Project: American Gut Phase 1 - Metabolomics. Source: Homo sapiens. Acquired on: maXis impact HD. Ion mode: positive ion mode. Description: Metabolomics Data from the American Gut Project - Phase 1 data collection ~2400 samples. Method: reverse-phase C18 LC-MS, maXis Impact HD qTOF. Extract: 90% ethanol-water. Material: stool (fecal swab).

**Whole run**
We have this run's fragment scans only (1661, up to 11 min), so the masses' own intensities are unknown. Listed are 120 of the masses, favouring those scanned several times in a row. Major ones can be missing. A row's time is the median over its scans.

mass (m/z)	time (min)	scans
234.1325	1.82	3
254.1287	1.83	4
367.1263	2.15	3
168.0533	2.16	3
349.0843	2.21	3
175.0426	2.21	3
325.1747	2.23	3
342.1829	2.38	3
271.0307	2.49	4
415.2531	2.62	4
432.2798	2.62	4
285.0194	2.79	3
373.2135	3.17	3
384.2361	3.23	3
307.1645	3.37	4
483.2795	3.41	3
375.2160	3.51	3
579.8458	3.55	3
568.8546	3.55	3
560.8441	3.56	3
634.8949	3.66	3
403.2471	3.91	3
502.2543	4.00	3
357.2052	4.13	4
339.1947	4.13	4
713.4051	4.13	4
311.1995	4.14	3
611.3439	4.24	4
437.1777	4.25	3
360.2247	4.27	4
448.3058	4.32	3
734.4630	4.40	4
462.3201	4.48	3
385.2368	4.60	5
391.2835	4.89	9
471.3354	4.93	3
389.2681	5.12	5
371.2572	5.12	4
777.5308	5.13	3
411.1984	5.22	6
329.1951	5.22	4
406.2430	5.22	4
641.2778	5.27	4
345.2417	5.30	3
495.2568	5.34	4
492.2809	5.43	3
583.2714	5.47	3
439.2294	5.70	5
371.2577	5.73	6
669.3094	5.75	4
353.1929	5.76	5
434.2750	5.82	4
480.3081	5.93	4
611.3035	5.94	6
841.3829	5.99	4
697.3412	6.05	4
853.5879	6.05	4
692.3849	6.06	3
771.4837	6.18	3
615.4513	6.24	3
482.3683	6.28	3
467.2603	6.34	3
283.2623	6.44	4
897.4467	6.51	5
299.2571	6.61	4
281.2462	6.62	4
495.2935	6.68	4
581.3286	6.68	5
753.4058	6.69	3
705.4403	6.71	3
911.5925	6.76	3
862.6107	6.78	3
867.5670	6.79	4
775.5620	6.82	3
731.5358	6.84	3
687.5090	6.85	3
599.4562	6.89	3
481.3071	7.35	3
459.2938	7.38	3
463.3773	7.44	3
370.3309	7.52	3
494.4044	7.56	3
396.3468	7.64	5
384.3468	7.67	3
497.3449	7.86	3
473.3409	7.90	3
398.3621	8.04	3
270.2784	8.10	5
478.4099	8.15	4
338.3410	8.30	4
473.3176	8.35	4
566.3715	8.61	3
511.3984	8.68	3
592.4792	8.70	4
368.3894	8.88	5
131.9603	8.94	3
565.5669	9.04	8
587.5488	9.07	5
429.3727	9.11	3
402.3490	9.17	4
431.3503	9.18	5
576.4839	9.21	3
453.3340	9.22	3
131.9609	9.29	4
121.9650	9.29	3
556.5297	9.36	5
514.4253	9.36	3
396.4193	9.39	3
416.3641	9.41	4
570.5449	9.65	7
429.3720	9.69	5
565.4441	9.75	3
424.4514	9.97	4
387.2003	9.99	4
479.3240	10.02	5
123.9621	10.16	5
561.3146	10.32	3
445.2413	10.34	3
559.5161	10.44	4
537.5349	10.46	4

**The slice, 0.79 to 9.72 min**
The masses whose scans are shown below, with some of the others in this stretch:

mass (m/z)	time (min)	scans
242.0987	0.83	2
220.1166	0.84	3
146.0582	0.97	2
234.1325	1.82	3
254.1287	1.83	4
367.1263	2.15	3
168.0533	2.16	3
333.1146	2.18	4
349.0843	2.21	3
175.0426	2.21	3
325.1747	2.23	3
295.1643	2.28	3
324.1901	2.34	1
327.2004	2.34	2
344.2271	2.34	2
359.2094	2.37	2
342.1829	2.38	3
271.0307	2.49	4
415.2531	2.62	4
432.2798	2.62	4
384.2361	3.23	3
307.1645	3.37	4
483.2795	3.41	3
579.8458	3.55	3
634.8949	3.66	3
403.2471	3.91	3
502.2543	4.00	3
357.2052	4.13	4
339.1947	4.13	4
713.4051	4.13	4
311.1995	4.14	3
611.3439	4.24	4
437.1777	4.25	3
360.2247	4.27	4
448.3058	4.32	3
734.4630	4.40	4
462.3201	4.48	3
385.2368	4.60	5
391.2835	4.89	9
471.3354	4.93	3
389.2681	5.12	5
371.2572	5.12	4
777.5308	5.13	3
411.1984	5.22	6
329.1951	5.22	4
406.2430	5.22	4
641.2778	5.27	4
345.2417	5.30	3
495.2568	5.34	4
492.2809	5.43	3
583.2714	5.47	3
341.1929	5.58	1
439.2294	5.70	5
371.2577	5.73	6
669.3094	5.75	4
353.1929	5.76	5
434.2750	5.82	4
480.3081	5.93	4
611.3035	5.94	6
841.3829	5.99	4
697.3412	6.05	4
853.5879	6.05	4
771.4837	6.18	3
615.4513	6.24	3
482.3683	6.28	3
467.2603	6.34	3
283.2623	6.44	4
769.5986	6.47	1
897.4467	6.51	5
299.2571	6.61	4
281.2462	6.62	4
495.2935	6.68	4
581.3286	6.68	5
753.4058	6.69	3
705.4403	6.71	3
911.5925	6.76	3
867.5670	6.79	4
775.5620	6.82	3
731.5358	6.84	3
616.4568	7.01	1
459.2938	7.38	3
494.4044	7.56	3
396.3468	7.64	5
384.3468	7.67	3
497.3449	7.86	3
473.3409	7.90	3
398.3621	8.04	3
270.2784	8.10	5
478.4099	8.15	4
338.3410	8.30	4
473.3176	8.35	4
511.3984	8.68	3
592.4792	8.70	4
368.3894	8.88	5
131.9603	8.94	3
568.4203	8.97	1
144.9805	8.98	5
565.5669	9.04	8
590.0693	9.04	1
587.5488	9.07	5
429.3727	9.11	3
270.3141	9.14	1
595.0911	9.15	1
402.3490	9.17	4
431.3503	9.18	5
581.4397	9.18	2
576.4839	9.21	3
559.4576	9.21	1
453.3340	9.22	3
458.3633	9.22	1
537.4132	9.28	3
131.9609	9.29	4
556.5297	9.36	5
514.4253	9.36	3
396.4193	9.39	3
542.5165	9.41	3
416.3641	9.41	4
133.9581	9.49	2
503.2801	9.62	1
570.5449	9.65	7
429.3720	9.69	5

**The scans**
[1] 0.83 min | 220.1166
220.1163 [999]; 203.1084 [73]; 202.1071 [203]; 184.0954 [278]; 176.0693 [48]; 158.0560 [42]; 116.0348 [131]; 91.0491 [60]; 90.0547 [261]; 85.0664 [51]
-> [M+H]+ of C9H17NO5, probably pantothenic acid, CC(C)(CO)C(O)C(=O)NCCC(=O)O. Confidence 0.85. Likely class: Organooxygen compounds. This scan alone may not settle the call.
Fragment ions:
- m/z 220.1163 precursor
- m/z 202.1071 C9H16NO4+ (H2O lost)
- m/z 184.0954 C9H14NO3+ (2 H2O lost)
- m/z 116.0348 C4H6NO3+ (C5H12O2 lost)
- m/z 90.0547 C3H8NO2+ (C6H10O3 lost)
Chance of each structure for C9H17NO5 [M+H]+:
- pantothenic acid, CC(C)(CO)C(O)C(=O)NCCC(=O)O (0.85)
- none of these (0.15)

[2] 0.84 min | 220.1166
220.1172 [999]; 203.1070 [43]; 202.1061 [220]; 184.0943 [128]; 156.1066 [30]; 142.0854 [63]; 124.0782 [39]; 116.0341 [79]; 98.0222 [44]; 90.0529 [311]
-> The ion is C9H18NO5+. This scan alone may not settle the call.

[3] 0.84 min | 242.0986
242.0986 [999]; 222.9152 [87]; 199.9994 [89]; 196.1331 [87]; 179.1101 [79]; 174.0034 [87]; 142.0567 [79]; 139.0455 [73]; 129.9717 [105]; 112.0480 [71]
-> Comes out with scan 1, and together they fit one molecule, C9H17NO5, as [M+H]+ there and [M+Na]+ here. The ion is then C9H17NNaO5+.

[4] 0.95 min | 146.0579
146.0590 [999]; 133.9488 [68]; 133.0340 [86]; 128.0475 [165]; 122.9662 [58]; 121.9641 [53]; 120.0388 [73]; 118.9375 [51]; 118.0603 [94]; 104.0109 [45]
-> Neutral losses: H2O to 128.0475, C3H6 to 104.0109. No formula scored well. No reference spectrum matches.

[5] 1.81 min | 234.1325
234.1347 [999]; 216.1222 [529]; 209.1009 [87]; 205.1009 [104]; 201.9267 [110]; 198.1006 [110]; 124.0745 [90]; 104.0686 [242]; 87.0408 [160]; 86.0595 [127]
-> [M+H]+ of C10H19NO5; a weak lead is Hopantenic acid, CC(C)(CO)C(O)C(=O)NCCCC(=O)O or something close to it.

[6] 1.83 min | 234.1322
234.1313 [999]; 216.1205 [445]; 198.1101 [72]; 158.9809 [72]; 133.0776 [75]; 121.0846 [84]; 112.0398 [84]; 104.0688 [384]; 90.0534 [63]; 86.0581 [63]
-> Neutral losses: H2O to 216.1205, 2 H2O to 198.1101. No formula scored well. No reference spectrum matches.

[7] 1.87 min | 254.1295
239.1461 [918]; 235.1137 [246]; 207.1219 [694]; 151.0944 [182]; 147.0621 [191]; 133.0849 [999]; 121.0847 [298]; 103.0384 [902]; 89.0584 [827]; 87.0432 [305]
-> No formula scored well. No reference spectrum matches.

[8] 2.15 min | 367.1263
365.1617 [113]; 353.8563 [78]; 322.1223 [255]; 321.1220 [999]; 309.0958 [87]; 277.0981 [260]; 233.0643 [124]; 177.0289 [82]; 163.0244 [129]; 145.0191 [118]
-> Ion C18H18F3N2O3+, likely [M+H]+ of C18H17F3N2O3; structure open. This scan alone may not settle the call. Confidence 0.80.
Fragment ions:
- m/z 322.1223 C17H18F2NO3+ (CFN lost)
- m/z 321.1220 C17H16F3N2O+ (CH2O2 lost)
- m/z 277.0981 C14H14FN2O3+ (C4H4F2 lost)
- m/z 177.0289 C8H5N2O3+ (C10H13F3 lost)
- m/z 163.0244 C6H4F3NO+•
Chance of each structure for C18H17F3N2O3 [M+H]+:
- Ridogrel, O=C(O)CCCCON=C(c1cccnc1)c1cccc(C(F)(F)F)c1 (0.25)
- none of these (0.75)

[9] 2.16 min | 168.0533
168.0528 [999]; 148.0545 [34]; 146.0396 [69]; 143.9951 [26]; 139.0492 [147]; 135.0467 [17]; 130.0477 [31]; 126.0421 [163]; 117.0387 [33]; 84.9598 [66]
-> Neutral losses: C2H2O to 126.0421. Low-mass fragments fit 139.0492 C6H7N2O2+. No formula scored well. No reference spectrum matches.

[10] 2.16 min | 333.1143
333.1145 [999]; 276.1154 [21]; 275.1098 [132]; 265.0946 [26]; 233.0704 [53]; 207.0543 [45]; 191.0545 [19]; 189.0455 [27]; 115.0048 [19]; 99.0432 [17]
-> Tentative composition C12H22NaO9+. This scan alone may not settle the call.

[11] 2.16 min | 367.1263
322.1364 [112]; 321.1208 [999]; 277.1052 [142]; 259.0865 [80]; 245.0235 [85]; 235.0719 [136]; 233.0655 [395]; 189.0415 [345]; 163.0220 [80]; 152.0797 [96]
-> Tentative composition C20H19N2O5+. This scan alone may not settle the call. Confidence 0.76.
Fragment ions:
- m/z 321.1208 C19H17N2O3+ (CH2O2 lost)
- m/z 259.0865 C17H11N2O+ (C3H8O4 lost)
- m/z 235.0719 C11H11N2O4+ (C9H8O lost)
- m/z 189.0415 C10H7NO3+•

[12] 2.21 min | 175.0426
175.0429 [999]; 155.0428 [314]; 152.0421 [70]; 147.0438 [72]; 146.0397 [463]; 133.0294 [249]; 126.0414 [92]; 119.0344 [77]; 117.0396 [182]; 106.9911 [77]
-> Tentative composition C7H11O3S+. Another ion of the same compound would help confirm this.

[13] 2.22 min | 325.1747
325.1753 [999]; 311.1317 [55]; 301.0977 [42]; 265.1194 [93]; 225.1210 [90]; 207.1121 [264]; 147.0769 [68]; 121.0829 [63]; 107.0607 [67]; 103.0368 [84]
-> Ion C16H25N2O5+, likely [M+H]+ of C16H24N2O5; structure open. This scan alone may not settle the call. Confidence 0.72.
Fragment ions:
- m/z 325.1753 precursor
- m/z 265.1194 C13H17N2O4+ (C3H8O lost)
- m/z 207.1121 C11H15N2O2+ (C5H10O3 lost)
- m/z 147.0769 C5H11N2O3+ (C11H14O2 lost)
- m/z 107.0607 C6H7N2+

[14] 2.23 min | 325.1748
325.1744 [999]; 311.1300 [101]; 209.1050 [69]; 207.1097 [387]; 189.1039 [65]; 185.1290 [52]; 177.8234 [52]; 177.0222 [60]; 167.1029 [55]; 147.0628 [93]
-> Ion C16H25N2O5+, likely [M+H]+ of C16H24N2O5; structure open. This scan alone may not settle the call. Confidence 0.71.
Fragment ions:
- m/z 325.1744 precursor
- m/z 209.1050 C11H15NO3+•
- m/z 185.1290 C9H17N2O2+ (C7H8O3 lost)
- m/z 167.1029 C5H15N2O4+ (C11H10O lost)

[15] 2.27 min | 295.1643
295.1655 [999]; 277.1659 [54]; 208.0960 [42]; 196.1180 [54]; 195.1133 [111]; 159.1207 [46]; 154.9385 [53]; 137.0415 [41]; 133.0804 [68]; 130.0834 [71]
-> The ion is C15H23N2O4+. This scan alone may not settle the call.

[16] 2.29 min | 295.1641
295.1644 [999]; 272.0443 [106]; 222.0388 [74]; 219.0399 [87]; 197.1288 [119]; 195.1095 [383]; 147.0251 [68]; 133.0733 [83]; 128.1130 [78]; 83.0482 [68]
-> Tentative composition C15H23N2O4+. This scan alone may not settle the call.

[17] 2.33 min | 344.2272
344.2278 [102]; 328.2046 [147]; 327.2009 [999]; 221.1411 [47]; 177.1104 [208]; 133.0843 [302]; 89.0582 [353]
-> The ion is C14H34NO8+. This scan alone may not settle the call.

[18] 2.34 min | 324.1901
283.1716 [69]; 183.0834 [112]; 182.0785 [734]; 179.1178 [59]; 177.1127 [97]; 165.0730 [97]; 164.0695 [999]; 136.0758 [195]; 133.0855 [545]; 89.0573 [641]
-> Tentative composition C16H26N3O4+. This scan alone may not settle the call. Confidence 0.71.
Fragment ions:
- m/z 179.1178 C10H15N2O+ (C6H11NO3 lost)
- m/z 164.0695 C9H10NO2+ (C7H16N2O2 lost)
- m/z 136.0758 C8H10NO+ (C8H16N2O3 lost)

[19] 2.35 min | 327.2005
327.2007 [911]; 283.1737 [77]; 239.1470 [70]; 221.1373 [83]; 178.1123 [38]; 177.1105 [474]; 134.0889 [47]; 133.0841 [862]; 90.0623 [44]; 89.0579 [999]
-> Tentative composition C14H31O8+. This scan alone may not settle the call. Much of the strong signal is not assigned to this ion.

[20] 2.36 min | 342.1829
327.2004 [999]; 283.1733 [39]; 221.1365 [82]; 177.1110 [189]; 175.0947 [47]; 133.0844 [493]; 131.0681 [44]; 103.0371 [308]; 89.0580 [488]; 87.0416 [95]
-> Probably not a sample metabolite as such: magnesium adduct ion, MgC18H28N3S+. Confidence 0.64.

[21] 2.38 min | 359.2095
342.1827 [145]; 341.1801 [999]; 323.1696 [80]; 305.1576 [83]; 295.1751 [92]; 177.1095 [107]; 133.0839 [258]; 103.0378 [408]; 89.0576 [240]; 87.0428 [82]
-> Probably not a sample metabolite as such: magnesium adduct ion, MgC17H35O4S+. Confidence 0.81.

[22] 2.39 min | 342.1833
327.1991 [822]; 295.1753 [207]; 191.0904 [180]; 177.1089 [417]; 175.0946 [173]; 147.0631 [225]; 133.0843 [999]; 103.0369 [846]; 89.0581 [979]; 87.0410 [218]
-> Probably not a sample metabolite as such: magnesium adduct ion, MgC18H28N3S+. Confidence 0.64.

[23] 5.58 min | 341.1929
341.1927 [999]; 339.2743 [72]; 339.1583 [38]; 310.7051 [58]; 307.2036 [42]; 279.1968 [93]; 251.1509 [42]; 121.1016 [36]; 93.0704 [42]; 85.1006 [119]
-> Neutral losses: H2S to 307.2036. Low-mass fragments fit 121.1016 C9H13+, 93.0704 C7H9+, 85.1006 C6H13+. No formula scored well. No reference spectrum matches.

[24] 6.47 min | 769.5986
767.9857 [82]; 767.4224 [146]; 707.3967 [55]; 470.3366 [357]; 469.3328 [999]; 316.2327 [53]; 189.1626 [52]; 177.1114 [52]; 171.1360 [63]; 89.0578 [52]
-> Tentative composition C48H81O7+. Confidence 0.57.
Fragment ions:
- m/z 469.3328 C30H45O4+
- m/z 189.1626 C14H21+

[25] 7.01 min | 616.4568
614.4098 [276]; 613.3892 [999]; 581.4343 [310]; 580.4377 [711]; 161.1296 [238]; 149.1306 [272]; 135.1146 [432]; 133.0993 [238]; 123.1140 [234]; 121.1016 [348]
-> Tentative composition C37H62NO6+. Much of the strong signal is not assigned to this ion.

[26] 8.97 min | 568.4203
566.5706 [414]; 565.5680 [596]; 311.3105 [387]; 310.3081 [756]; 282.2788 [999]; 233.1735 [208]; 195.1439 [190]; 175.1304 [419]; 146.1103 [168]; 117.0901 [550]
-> No formula scored well. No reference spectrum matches.

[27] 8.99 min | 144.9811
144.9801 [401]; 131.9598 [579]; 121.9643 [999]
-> Likely inorganic or metal-containing ion. Confidence 0.80.

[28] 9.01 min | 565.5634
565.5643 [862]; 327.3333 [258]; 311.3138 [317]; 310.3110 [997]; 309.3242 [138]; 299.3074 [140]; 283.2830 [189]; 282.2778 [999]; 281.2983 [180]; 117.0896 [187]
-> Tentative composition C36H73N2O2+. This scan alone may not settle the call. Confidence 0.88.
Fragment ions:
- m/z 565.5643 precursor
- m/z 310.3110 C20H40NO+
- m/z 309.3242 C20H41N2+
- m/z 282.2778 C18H36NO+
Chance of each structure for C36H72N2O2 [M+H]+:
- N-[2-(hexadecanoylamino)ethyl]octadecanamide, CCCCCCCCCCCCCCCCCC(=O)NCCNC(=O)CCCCCCCCCCCCCCC (0.24)
- N-[4-(hexadecanoylamino)butyl]hexadecanamide, CCCCCCCCCCCCCCCC(=O)NCCCCNC(=O)CCCCCCCCCCCCCCC (0.07)
- 2-[1-(octadecanoylamino)ethyl]hexadecanamide, CCCCCCCCCCCCCCCCCC(=O)NC(C)C(CCCCCCCCCCCCCC)C(N)=O (0.03)
- none of these (0.66)

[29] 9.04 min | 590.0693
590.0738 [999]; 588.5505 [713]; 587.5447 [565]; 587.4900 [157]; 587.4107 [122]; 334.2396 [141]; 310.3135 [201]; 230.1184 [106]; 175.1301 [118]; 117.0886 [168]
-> Likely inorganic or metal-containing ion. This scan alone may not settle the call. Confidence 0.78.

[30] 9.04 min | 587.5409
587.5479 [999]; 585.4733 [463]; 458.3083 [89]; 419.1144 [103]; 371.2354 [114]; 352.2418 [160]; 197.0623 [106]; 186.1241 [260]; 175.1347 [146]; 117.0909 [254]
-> Tentative composition C35H72NO5+. The selected precursor is its M+1 isotope peak.

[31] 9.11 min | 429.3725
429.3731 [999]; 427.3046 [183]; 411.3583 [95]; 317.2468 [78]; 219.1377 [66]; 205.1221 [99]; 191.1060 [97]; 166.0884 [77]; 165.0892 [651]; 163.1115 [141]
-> The ion is C29H49O2+.

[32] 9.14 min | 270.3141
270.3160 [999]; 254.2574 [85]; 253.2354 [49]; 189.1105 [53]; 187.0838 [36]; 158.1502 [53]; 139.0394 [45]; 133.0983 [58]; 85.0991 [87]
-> Tentative composition C18H40N+. This scan alone may not settle the call.

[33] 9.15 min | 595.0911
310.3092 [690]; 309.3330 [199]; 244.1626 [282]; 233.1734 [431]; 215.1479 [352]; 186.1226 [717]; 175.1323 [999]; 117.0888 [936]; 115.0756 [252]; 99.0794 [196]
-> Low-mass fragments fit 115.0756 C6H11O2+. No formula scored well. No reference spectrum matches.

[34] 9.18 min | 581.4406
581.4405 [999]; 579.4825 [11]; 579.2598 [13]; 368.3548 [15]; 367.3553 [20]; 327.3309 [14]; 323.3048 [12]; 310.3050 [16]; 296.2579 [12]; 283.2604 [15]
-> Tentative composition C32H62NaO7+. Another ion of the same compound would help confirm this.

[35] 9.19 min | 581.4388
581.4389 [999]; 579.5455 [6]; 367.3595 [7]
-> Tentative composition C32H62NaO7+. Another ion of the same compound would help confirm this.

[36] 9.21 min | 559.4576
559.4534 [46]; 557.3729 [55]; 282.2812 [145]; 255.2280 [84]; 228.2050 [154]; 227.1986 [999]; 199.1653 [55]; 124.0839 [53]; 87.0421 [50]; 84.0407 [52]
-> Tentative composition C32H63O7+. This scan alone may not settle the call.

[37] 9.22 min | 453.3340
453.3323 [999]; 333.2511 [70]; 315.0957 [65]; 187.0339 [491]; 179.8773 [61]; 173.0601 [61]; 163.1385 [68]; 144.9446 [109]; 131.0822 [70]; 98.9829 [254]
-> The ion is C30H45O3+. This scan alone may not settle the call.

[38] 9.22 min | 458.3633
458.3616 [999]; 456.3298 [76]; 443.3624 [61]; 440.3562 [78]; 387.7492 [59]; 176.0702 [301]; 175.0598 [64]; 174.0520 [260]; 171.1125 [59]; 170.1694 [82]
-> Tentative composition C29H48NO3+.

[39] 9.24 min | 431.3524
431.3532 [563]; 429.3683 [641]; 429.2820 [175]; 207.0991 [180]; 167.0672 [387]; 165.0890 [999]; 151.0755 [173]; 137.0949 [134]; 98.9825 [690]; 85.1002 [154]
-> Tentative composition C28H47O3+. This scan alone may not settle the call. Much of the strong signal is not assigned to this ion.

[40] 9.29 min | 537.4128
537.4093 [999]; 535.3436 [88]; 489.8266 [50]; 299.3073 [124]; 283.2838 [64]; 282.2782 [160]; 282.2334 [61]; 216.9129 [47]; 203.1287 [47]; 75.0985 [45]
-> The ion is C30H58NaO6+. Another ion of the same compound would help confirm this.

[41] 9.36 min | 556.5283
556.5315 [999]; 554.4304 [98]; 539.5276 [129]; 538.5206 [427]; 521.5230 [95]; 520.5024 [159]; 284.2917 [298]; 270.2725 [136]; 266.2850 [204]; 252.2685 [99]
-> Ion C34H70NO4+, likely [M+H]+ of C34H69NO4; structure open.

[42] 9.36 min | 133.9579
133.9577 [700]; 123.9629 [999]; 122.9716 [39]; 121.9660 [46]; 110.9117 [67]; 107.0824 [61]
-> Likely inorganic or metal-containing ion. Confidence 0.80.

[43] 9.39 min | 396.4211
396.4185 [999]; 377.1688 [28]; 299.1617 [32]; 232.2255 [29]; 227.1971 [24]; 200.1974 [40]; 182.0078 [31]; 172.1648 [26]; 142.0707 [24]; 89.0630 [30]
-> Tentative composition C26H54NO+. This scan alone may not settle the call.

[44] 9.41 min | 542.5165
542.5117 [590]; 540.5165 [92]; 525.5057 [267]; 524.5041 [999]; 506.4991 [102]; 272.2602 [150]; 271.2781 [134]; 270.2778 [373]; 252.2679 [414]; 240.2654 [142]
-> Likely the lipid Cer 33:0;O3 (C33H67NO4, [M+H]+). This scan alone may not settle the call. Confidence 0.70.
Fragment ions:
- m/z 542.5117 precursor
- m/z 524.5041 C33H66NO3+ (H2O lost)
- m/z 270.2778 C17H36NO+
- m/z 252.2679 C17H34N+

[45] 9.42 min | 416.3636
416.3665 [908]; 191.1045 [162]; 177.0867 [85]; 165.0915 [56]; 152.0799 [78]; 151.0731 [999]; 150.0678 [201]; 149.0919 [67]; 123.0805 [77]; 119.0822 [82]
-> Low-mass fragments fit 165.0915 C10H13O2+, 123.0805 C8H11O+. No formula scored well. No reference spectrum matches.

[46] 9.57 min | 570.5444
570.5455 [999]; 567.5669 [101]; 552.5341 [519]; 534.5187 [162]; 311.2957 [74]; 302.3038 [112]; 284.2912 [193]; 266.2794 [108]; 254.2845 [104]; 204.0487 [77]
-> Ion C35H72NO4+, likely [M+H]+ of C35H71NO4; structure open.

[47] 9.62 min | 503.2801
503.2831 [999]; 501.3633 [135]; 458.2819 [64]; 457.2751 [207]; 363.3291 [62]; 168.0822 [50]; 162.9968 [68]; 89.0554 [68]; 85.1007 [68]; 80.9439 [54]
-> Neutral losses: CH2O2 to 457.2751. Low-mass fragments fit 85.1007 C6H13+. No formula scored well. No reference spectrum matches.

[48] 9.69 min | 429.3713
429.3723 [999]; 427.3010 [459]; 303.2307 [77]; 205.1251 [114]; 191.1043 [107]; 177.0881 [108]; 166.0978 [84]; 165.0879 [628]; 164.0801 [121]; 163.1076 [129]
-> The ion is C29H49O2+. This scan alone may not settle the call. Much of the strong signal is not assigned to this ion.

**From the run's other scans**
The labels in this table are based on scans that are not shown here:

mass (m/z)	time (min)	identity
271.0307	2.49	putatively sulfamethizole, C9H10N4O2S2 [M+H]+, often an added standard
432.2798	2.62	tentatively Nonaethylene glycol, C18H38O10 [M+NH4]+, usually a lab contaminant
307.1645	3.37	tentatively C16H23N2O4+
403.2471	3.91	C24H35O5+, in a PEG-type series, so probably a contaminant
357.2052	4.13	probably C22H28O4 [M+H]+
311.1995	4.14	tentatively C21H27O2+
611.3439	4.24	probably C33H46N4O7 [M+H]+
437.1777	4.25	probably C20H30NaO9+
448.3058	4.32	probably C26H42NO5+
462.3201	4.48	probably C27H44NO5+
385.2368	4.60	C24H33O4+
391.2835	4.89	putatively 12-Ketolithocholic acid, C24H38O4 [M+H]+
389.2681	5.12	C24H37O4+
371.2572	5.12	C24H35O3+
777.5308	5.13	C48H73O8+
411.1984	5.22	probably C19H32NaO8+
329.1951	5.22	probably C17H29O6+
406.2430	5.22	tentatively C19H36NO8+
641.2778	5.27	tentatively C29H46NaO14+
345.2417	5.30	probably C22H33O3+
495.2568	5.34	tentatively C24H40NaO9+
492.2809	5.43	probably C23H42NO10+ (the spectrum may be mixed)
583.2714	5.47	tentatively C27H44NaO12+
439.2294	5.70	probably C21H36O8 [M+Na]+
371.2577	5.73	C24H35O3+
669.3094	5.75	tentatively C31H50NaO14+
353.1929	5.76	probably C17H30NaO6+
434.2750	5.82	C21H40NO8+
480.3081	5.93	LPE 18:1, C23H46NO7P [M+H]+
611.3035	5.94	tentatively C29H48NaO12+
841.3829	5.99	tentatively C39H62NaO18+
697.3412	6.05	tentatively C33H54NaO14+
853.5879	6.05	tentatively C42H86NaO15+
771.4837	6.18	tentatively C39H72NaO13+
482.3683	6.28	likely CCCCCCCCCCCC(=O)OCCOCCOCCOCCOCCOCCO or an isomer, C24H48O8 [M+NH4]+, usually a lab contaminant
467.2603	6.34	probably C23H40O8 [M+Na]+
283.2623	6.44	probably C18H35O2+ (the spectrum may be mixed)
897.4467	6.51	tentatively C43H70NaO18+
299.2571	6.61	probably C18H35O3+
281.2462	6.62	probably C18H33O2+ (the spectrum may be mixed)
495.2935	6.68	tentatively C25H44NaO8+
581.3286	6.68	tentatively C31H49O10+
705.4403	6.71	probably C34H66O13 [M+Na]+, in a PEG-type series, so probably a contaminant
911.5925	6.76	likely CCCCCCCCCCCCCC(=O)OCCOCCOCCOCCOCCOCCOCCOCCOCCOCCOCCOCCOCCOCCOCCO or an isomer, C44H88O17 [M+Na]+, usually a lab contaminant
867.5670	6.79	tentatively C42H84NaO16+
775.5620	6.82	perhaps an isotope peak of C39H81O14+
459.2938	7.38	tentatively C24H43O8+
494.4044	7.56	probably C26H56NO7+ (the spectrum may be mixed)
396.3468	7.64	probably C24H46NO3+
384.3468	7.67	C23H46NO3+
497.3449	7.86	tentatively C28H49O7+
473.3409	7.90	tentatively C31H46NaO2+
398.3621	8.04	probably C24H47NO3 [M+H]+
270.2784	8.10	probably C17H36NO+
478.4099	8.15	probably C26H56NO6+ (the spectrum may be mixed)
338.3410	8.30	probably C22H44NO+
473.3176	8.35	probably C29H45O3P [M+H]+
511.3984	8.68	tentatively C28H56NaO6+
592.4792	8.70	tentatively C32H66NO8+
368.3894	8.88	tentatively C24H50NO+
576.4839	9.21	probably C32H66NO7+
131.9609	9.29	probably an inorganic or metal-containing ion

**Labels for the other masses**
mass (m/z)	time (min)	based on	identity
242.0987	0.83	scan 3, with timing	probably [M+Na]+ of the molecule that gives 220.1166 (likely pantothenic acid)
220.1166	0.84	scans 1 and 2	likely pantothenic acid, C9H17NO5 [M+H]+
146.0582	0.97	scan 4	unassigned
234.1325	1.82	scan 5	tentatively Hopantenic acid or an isomer, C10H19NO5 [M+H]+
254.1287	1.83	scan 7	unassigned
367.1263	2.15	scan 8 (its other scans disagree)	probably C18H17F3N2O3 [M+H]+
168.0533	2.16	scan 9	unassigned
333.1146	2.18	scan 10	tentatively C12H22NaO9+
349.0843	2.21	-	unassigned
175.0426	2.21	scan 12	tentatively C7H11O3S+, in a PEG-type series, so probably a contaminant
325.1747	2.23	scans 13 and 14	probably C16H24N2O5 [M+H]+
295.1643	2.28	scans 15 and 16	probably C15H23N2O4+
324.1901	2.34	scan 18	tentatively C16H26N3O4+
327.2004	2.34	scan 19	tentatively C14H31O8+ (the spectrum may be mixed)
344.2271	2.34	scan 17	probably C14H34NO8+
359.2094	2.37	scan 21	probably a magnesium adduct ion, in a PEG-type series, so probably a contaminant
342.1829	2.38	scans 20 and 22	probably a magnesium adduct ion, in a PEG-type series, so probably a contaminant
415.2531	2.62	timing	probably [M+H]+ of the molecule that gives 432.2798 (tentatively Nonaethylene glycol), usually a lab contaminant
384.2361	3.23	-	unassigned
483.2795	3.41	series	probably an ethoxylated polymer, one of a series with steps of C2H4O
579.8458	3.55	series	probably an ethoxylated polymer, one of a series with steps of C2H4O
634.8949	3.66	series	probably an ethoxylated polymer, one of a series with steps of C2H4O
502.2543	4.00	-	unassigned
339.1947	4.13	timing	probably [M+H-H2O]+ of the molecule that gives 357.2052 (C22H28O4)
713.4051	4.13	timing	probably [2M+H]+ of the molecule that gives 357.2052 (C22H28O4)
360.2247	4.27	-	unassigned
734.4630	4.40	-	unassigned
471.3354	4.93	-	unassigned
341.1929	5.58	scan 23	unassigned
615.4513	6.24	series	probably an ethoxylated polymer, one of a series with steps of C2H4O
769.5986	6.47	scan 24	tentatively C48H81O7+
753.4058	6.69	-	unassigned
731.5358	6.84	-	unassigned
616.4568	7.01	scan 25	tentatively C37H62NO6+ (the spectrum may be mixed)
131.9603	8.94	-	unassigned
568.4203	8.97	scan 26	unassigned
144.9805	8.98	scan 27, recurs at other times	probably an inorganic or metal-containing ion (perhaps background, or a peak's tail)
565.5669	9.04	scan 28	tentatively C36H73N2O2+
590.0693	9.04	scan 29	probably an inorganic or metal-containing ion
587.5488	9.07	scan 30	perhaps an isotope peak of C35H72NO5+
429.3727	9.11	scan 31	probably C29H49O2+
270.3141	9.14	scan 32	tentatively C18H40N+
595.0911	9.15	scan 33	unassigned
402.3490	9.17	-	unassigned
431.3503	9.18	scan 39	tentatively C28H47O3+ (the spectrum may be mixed)
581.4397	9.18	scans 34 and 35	tentatively C32H62NaO7+
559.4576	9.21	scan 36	tentatively C32H63O7+
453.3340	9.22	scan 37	probably C30H45O3+
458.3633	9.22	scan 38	tentatively C29H48NO3+
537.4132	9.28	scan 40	probably C30H58NaO6+
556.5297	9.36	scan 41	probably C34H69NO4 [M+H]+
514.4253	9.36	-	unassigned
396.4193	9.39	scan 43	tentatively C26H54NO+
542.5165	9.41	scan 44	likely Cer 33:0;O3, C33H67NO4 [M+H]+
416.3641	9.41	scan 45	unassigned
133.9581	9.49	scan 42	probably an inorganic or metal-containing ion
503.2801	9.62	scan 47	unassigned
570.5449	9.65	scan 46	probably C35H71NO4 [M+H]+
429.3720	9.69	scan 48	probably C29H49O2+ (the spectrum may be mixed)

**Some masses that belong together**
- At 0.84 min, 2 masses probably come from one molecule, likely pantothenic acid (C9H17NO5): 220.1166 [M+H]+ and 242.0987 [M+Na]+.
- At 2.62 min, 2 masses probably come from one molecule, tentatively Nonaethylene glycol (C18H38O10), usually a lab contaminant: 432.2798 [M+NH4]+ and 415.2531 [M+H]+.
- At 4.13 min, 3 masses probably come from one molecule, C22H28O4: 357.2052 [M+H]+, 339.1947 [M+H-H2O]+ and 713.4051 [2M+H]+.